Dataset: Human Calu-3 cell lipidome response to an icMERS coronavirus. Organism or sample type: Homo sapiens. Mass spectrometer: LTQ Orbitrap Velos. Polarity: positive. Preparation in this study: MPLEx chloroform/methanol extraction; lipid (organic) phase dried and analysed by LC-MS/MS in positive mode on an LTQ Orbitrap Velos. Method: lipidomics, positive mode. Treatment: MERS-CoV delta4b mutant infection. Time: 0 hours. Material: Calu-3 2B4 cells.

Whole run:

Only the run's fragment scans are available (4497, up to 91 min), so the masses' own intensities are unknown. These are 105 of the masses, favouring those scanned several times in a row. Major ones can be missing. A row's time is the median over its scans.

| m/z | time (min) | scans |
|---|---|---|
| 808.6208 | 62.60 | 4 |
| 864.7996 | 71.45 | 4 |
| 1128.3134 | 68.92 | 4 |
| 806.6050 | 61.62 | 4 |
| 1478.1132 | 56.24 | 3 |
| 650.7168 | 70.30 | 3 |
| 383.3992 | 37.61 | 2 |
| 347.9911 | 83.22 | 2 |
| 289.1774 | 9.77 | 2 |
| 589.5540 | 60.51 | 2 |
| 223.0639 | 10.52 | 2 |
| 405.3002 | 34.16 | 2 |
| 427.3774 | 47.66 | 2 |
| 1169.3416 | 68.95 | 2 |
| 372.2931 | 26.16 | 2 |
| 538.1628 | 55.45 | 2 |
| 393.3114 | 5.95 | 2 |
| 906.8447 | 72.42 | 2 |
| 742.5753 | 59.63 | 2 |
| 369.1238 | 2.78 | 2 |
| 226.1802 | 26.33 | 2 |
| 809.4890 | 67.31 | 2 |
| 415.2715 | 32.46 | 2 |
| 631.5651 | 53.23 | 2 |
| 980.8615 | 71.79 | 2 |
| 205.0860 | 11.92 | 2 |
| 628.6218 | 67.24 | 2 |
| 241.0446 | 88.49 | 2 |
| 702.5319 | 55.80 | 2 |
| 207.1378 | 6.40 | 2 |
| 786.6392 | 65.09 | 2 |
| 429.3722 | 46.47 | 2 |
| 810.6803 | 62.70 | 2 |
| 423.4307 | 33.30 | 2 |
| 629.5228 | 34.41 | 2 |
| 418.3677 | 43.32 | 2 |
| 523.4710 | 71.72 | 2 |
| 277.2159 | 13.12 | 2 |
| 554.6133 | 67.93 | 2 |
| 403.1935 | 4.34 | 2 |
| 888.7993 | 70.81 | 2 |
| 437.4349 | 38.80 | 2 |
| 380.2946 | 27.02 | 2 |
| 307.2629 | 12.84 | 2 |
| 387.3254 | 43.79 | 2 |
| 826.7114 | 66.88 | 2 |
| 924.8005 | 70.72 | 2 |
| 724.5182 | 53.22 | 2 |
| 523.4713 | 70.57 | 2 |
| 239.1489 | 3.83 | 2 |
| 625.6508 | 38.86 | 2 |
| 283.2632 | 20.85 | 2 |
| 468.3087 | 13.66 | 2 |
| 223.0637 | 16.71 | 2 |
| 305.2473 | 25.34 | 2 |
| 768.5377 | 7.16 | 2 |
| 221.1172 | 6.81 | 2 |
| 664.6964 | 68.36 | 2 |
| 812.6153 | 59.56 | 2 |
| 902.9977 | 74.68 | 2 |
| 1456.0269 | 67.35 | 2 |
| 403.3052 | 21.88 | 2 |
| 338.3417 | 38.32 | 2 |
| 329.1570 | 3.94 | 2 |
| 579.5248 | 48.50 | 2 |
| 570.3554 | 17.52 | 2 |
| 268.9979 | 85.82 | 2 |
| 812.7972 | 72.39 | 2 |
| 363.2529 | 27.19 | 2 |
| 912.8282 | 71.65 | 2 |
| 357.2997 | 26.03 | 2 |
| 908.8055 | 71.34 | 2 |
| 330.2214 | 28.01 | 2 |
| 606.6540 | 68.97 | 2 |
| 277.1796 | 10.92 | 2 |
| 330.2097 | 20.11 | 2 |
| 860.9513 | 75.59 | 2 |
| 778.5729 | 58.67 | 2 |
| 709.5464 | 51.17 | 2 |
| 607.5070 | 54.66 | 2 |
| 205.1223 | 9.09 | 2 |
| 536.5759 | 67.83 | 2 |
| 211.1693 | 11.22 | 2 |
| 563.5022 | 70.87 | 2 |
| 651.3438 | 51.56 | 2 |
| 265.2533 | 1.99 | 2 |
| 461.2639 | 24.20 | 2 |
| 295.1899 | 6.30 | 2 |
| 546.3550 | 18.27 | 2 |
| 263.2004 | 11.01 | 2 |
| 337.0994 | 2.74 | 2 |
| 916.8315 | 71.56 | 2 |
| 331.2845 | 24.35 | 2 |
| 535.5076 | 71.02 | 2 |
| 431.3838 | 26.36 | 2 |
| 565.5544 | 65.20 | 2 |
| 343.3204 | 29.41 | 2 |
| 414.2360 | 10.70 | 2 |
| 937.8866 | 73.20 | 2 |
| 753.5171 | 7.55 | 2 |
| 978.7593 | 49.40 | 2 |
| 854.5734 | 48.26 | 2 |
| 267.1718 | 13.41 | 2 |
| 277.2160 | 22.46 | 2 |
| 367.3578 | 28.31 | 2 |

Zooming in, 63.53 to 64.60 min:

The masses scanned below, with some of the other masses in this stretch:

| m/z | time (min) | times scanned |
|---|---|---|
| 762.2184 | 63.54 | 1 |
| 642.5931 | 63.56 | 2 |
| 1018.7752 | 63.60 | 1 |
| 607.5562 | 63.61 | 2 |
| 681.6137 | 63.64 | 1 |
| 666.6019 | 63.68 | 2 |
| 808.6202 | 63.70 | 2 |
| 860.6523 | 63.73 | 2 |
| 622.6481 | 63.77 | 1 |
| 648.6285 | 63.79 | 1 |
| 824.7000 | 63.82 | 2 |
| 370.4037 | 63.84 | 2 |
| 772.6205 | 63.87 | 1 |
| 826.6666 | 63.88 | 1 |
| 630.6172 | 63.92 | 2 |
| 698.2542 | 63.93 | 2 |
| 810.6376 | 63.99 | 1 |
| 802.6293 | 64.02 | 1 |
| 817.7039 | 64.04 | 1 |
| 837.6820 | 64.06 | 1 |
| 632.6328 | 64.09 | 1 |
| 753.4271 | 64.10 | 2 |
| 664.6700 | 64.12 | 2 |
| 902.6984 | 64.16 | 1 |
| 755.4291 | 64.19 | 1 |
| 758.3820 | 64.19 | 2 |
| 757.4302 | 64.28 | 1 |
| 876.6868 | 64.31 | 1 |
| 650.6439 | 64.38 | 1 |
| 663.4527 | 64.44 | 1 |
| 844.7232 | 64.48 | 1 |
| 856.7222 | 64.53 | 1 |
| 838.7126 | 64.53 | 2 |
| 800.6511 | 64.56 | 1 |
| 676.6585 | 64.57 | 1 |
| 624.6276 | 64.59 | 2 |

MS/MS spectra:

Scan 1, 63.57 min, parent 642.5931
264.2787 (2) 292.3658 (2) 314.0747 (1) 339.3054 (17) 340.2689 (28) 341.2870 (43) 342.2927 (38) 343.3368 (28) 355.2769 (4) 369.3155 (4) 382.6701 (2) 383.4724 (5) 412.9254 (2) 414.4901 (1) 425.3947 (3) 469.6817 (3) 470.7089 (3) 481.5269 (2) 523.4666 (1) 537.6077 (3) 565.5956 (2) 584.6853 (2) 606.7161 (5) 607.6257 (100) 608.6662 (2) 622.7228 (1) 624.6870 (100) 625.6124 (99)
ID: Ion formula probably C39H78NO5+. What was isolated is the M+2 isotope of that ion.

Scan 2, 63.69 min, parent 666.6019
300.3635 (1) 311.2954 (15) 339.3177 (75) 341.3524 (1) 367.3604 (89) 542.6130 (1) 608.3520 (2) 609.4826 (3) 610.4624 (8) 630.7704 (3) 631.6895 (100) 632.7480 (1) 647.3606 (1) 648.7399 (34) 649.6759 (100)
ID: Reads as inorganic or metal-containing ion. Confidence 0.80.

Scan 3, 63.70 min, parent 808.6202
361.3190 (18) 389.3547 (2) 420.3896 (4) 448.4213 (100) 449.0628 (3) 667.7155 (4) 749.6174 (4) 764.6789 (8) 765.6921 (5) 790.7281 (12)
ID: Composition C47H87NO7P+; not identified further. A better scan would help confirm this.

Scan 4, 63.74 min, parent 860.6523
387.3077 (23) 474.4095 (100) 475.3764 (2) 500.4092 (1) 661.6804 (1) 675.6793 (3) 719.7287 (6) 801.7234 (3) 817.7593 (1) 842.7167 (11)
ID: Ion formula probably C51H91NO7P+. Confidence 0.61.
Annotated peaks: 474.4095 = C34H52N+

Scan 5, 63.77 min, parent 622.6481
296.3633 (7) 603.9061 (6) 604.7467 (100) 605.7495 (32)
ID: Composition C41H84NO2+; not identified further. A better scan would help confirm this.

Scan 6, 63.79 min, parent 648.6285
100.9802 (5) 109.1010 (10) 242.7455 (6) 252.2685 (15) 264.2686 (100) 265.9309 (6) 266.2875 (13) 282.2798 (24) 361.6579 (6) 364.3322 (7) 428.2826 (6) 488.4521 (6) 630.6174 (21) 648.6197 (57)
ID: ceramide; Cer 18:1;O2/24:1; C42H81NO3; [M+H]+. Double-bond positions are not determined.
Annotated peaks: 630.6174 = C42H80NO2+ (H2O lost) | 282.2798 = C18H36NO+ | 264.2686 = C18H34N+ | 252.2685 = C17H34N+ | 109.1010 = C8H13+

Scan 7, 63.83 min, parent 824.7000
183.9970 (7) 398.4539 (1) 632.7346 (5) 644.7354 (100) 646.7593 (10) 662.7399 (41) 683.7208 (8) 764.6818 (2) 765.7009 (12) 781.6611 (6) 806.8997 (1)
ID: Ion formula probably C49H94NO8+. A better scan would help confirm this. Some main peaks are unassigned, so the spectrum may be mixed.

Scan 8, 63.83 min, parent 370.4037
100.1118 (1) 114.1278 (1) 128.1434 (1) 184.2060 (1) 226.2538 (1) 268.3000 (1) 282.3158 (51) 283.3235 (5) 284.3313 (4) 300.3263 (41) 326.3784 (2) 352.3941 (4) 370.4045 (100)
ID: Composition C24H52NO+; not identified further. Confidence 0.99. Likely class: Organonitrogen compounds.
Annotated peaks: 370.4045 = C24H52NO+ precursor | 352.3941 = C24H50N+ (H2O lost) | 300.3263 = C19H42NO+ (C5H10 lost) | 284.3313 = C19H42N+ (C5H10O lost) | 282.3158 = C19H40N+ (C5H12O lost)

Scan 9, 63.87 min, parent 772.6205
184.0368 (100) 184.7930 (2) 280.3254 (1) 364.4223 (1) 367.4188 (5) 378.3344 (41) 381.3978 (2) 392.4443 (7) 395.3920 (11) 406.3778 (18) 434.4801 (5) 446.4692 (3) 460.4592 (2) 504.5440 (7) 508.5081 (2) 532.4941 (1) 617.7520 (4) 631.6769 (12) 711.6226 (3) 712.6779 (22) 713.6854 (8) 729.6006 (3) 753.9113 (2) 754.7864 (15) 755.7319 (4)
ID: Tentatively the lipid PC 36:0 (C44H88NO8P, [M+H-H2O]+).

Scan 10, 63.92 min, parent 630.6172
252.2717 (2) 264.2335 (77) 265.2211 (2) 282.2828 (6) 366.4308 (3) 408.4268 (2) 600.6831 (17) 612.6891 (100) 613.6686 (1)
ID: Composition C42H80NO2+; not identified further. A better scan would help confirm this. Some main peaks are unassigned, so the spectrum may be mixed.

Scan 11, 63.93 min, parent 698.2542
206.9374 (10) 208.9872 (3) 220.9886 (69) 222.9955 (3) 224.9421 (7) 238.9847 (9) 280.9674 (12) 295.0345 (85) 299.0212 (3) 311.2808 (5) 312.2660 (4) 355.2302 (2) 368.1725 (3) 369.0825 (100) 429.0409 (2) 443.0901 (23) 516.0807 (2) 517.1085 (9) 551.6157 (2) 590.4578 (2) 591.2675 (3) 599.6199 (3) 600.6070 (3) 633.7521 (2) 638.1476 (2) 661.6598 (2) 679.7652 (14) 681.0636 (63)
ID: Reads as siloxane background ion. A better scan would help confirm this. Confidence 0.93.

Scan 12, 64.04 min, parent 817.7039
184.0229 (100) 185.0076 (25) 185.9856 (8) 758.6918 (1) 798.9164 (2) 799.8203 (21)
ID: Ion formula probably C47H96N2O6P+. What was isolated is the M+2 isotope of that ion.

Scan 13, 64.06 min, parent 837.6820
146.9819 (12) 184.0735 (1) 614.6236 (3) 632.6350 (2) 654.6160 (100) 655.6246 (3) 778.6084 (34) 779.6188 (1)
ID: Probably SM 42:1;O2, C47H95N2O6P, as [M+Na]+. Confidence 0.83.
Annotated peaks: 778.6084 = C44H86NNaO6P+ (C3H9N lost) | 146.9819 = C2H5NaO4P+

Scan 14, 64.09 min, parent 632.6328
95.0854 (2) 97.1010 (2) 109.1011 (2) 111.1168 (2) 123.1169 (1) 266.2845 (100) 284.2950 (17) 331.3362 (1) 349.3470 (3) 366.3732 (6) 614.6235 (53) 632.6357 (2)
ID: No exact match. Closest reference: Cer 42:1;O2 ([M+H]+ 650.6446), shifted by -18.0106 (-H2O). That gives C42H82NO2+. Probably water lost: an anhydro form, or an in-source dehydration ion of the same compound; the site is not known. Treat the relationship as a lead only.
Annotated peaks: 632.6357 = C42H82NO2+ precursor | 614.6235 = C42H80NO+ (H2O lost) | 366.3732 = C24H48NO+ | 349.3470 = C24H45O+ | 331.3362 = C24H43+ | 284.2950 = C18H38NO+ | 266.2845 = C18H36N+ | 123.1169 = C9H15+ | 111.1168 = C8H15+ | 109.1011 = C8H13+ | 97.1010 = C7H13+ | 95.0854 = C7H11+

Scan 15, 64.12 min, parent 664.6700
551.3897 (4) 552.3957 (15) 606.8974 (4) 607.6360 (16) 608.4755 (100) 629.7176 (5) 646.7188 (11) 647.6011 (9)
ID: Reads as inorganic or metal-containing ion. A better scan would help confirm this. Confidence 0.78.

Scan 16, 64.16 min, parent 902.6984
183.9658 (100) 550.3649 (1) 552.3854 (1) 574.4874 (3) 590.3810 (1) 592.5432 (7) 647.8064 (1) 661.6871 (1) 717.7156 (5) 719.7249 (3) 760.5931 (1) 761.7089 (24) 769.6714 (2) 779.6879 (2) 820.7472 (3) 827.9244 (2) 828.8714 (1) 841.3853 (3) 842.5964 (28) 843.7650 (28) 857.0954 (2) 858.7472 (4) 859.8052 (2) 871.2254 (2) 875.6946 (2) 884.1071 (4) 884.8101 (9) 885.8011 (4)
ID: Ion formula probably C52H98NNaO7P+. This ion alone may not settle the call.

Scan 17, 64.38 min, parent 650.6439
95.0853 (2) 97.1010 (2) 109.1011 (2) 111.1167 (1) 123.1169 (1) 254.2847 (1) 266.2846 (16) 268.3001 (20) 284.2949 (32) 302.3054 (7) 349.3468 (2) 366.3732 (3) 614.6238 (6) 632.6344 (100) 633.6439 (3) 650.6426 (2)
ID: Tentatively the lipid Cer 42:1;O2 (C42H83NO3, [M+H]+). Confidence 0.67.
Annotated peaks: 650.6426 = C42H84NO3+ precursor | 632.6344 = C42H82NO2+ (H2O lost) | 614.6238 = C42H80NO+ (2 H2O lost) | 302.3054 = C18H40NO2+ | 284.2949 = C18H38NO+ | 268.3001 = C18H38N+ | 266.2846 = C18H36N+

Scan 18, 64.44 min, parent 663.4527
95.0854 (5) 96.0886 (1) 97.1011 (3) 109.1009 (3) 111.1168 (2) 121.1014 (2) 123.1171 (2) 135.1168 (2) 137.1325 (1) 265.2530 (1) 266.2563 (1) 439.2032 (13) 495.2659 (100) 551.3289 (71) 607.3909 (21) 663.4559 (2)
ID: Likely Tris(2,4-di-tert-butylphenyl)phosphate, CC(C)(C)c1ccc(OP(=O)(Oc2ccc(C(C)(C)C)cc2C(C)(C)C)Oc2ccc(C(C)(C)C)cc2C(C)(C)C)c(C(C)(C)C)c1 or a close isomer (C42H63O4P, [M+H]+). Confidence 0.75. Likely class: Organic phosphoric acids and derivatives.
Candidates for C42H63O4P [M+H]+, with the chance of each: Tris(2,4-di-tert-butylphenyl)phosphate, CC(C)(C)c1ccc(OP(=O)(Oc2ccc(C(C)(C)C)cc2C(C)(C)C)Oc2ccc(C(C)(C)C)cc2C(C)(C)C)c(C(C)(C)C)c1, p=0.40 | tris(3,5-ditert-butylphenyl) phosphate, CC(C)(C)c1cc(OP(=O)(Oc2cc(C(C)(C)C)cc(C(C)(C)C)c2)Oc2cc(C(C)(C)C)cc(C(C)(C)C)c2)cc(C(C)(C)C)c1, p=0.04 | none of these, p=0.56
Annotated peaks: 663.4559 = C42H64O4P+ precursor | 607.3909 = C38H56O4P+ (C4H8 lost) | 551.3289 = C34H48O4P+ (C8H16 lost) | 495.2659 = C30H40O4P+ (C12H24 lost) | 439.2032 = C26H32O4P+ | 95.0854 = C7H11+

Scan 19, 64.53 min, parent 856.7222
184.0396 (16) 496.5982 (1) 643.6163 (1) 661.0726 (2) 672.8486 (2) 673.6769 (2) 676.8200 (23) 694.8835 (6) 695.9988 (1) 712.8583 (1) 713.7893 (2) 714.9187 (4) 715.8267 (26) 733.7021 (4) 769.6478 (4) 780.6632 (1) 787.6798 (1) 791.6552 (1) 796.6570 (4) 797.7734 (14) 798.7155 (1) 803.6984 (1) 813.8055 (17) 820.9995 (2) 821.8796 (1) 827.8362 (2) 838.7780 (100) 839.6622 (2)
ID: Ion formula probably C50H98NO9+. A better scan would help confirm this. Some main peaks are unassigned, so the spectrum may be mixed.

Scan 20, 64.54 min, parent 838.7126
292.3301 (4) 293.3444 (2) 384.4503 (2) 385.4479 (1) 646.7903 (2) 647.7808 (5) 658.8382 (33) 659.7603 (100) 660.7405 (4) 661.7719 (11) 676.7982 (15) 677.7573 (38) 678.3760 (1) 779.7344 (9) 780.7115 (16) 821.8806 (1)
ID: Composition C50H96NO8+; not identified further. A better scan would help confirm this. Some main peaks are unassigned, so the spectrum may be mixed.

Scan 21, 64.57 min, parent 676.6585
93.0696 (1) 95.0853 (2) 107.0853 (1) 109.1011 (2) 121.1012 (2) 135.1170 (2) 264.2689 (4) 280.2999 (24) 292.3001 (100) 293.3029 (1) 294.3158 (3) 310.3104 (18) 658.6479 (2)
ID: C44H86NO3+; most likely C44H85NO3 as [M+H]+. No structure assigned. Confidence 0.99.
Annotated peaks: 310.3104 = C20H40NO+ | 292.3001 = C20H38N+ | 280.2999 = C19H38N+

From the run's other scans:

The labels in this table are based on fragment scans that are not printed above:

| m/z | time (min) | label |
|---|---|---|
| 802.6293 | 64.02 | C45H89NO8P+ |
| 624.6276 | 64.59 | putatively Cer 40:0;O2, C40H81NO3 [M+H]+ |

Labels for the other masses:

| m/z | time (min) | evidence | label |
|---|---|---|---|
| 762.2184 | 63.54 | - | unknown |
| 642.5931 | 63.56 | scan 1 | perhaps an isotope peak of C39H78NO5+ |
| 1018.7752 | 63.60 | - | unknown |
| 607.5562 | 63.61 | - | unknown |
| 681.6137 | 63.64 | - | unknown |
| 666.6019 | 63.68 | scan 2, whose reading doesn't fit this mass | unknown |
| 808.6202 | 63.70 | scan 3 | probably C47H87NO7P+ |
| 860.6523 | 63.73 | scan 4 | tentatively C51H91NO7P+ |
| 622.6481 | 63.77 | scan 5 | probably C41H84NO2+ |
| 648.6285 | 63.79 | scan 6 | Cer 18:1;O2/24:1, C42H81NO3 [M+H]+ |
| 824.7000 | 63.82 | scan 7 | tentatively C49H94NO8+ (the spectrum may be mixed) |
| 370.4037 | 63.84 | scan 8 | C24H52NO+ |
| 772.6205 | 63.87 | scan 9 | tentatively PC 36:0, C44H88NO8P [M+H-H2O]+ |
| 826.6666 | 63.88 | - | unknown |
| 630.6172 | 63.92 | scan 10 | probably C42H80NO2+ (the spectrum may be mixed) |
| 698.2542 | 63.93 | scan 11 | probably a siloxane background ion |
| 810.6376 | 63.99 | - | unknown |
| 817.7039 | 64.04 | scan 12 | perhaps an isotope peak of C47H96N2O6P+ |
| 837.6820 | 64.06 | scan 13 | likely SM 42:1;O2, C47H95N2O6P [M+Na]+ |
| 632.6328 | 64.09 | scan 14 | C42H82NO2+ |
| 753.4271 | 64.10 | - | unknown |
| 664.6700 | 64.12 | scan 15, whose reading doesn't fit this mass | unknown |
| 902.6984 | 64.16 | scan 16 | tentatively C52H98NNaO7P+ |
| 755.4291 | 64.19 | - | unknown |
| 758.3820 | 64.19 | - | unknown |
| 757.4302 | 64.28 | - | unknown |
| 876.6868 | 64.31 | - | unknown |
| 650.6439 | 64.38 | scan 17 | tentatively Cer 42:1;O2, C42H83NO3 [M+H]+ |
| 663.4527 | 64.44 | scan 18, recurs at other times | likely Tris(2,4-di-tert-butylphenyl)phosphate or an isomer, C42H63O4P [M+H]+, usually a lab contaminant (perhaps background, or a peak's tail) |
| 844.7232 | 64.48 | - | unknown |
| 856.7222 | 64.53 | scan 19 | tentatively C50H98NO9+ (the spectrum may be mixed) |
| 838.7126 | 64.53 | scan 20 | probably C50H96NO8+ (the spectrum may be mixed) |
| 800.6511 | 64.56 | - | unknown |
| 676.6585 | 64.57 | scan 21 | probably C44H85NO3 [M+H]+ |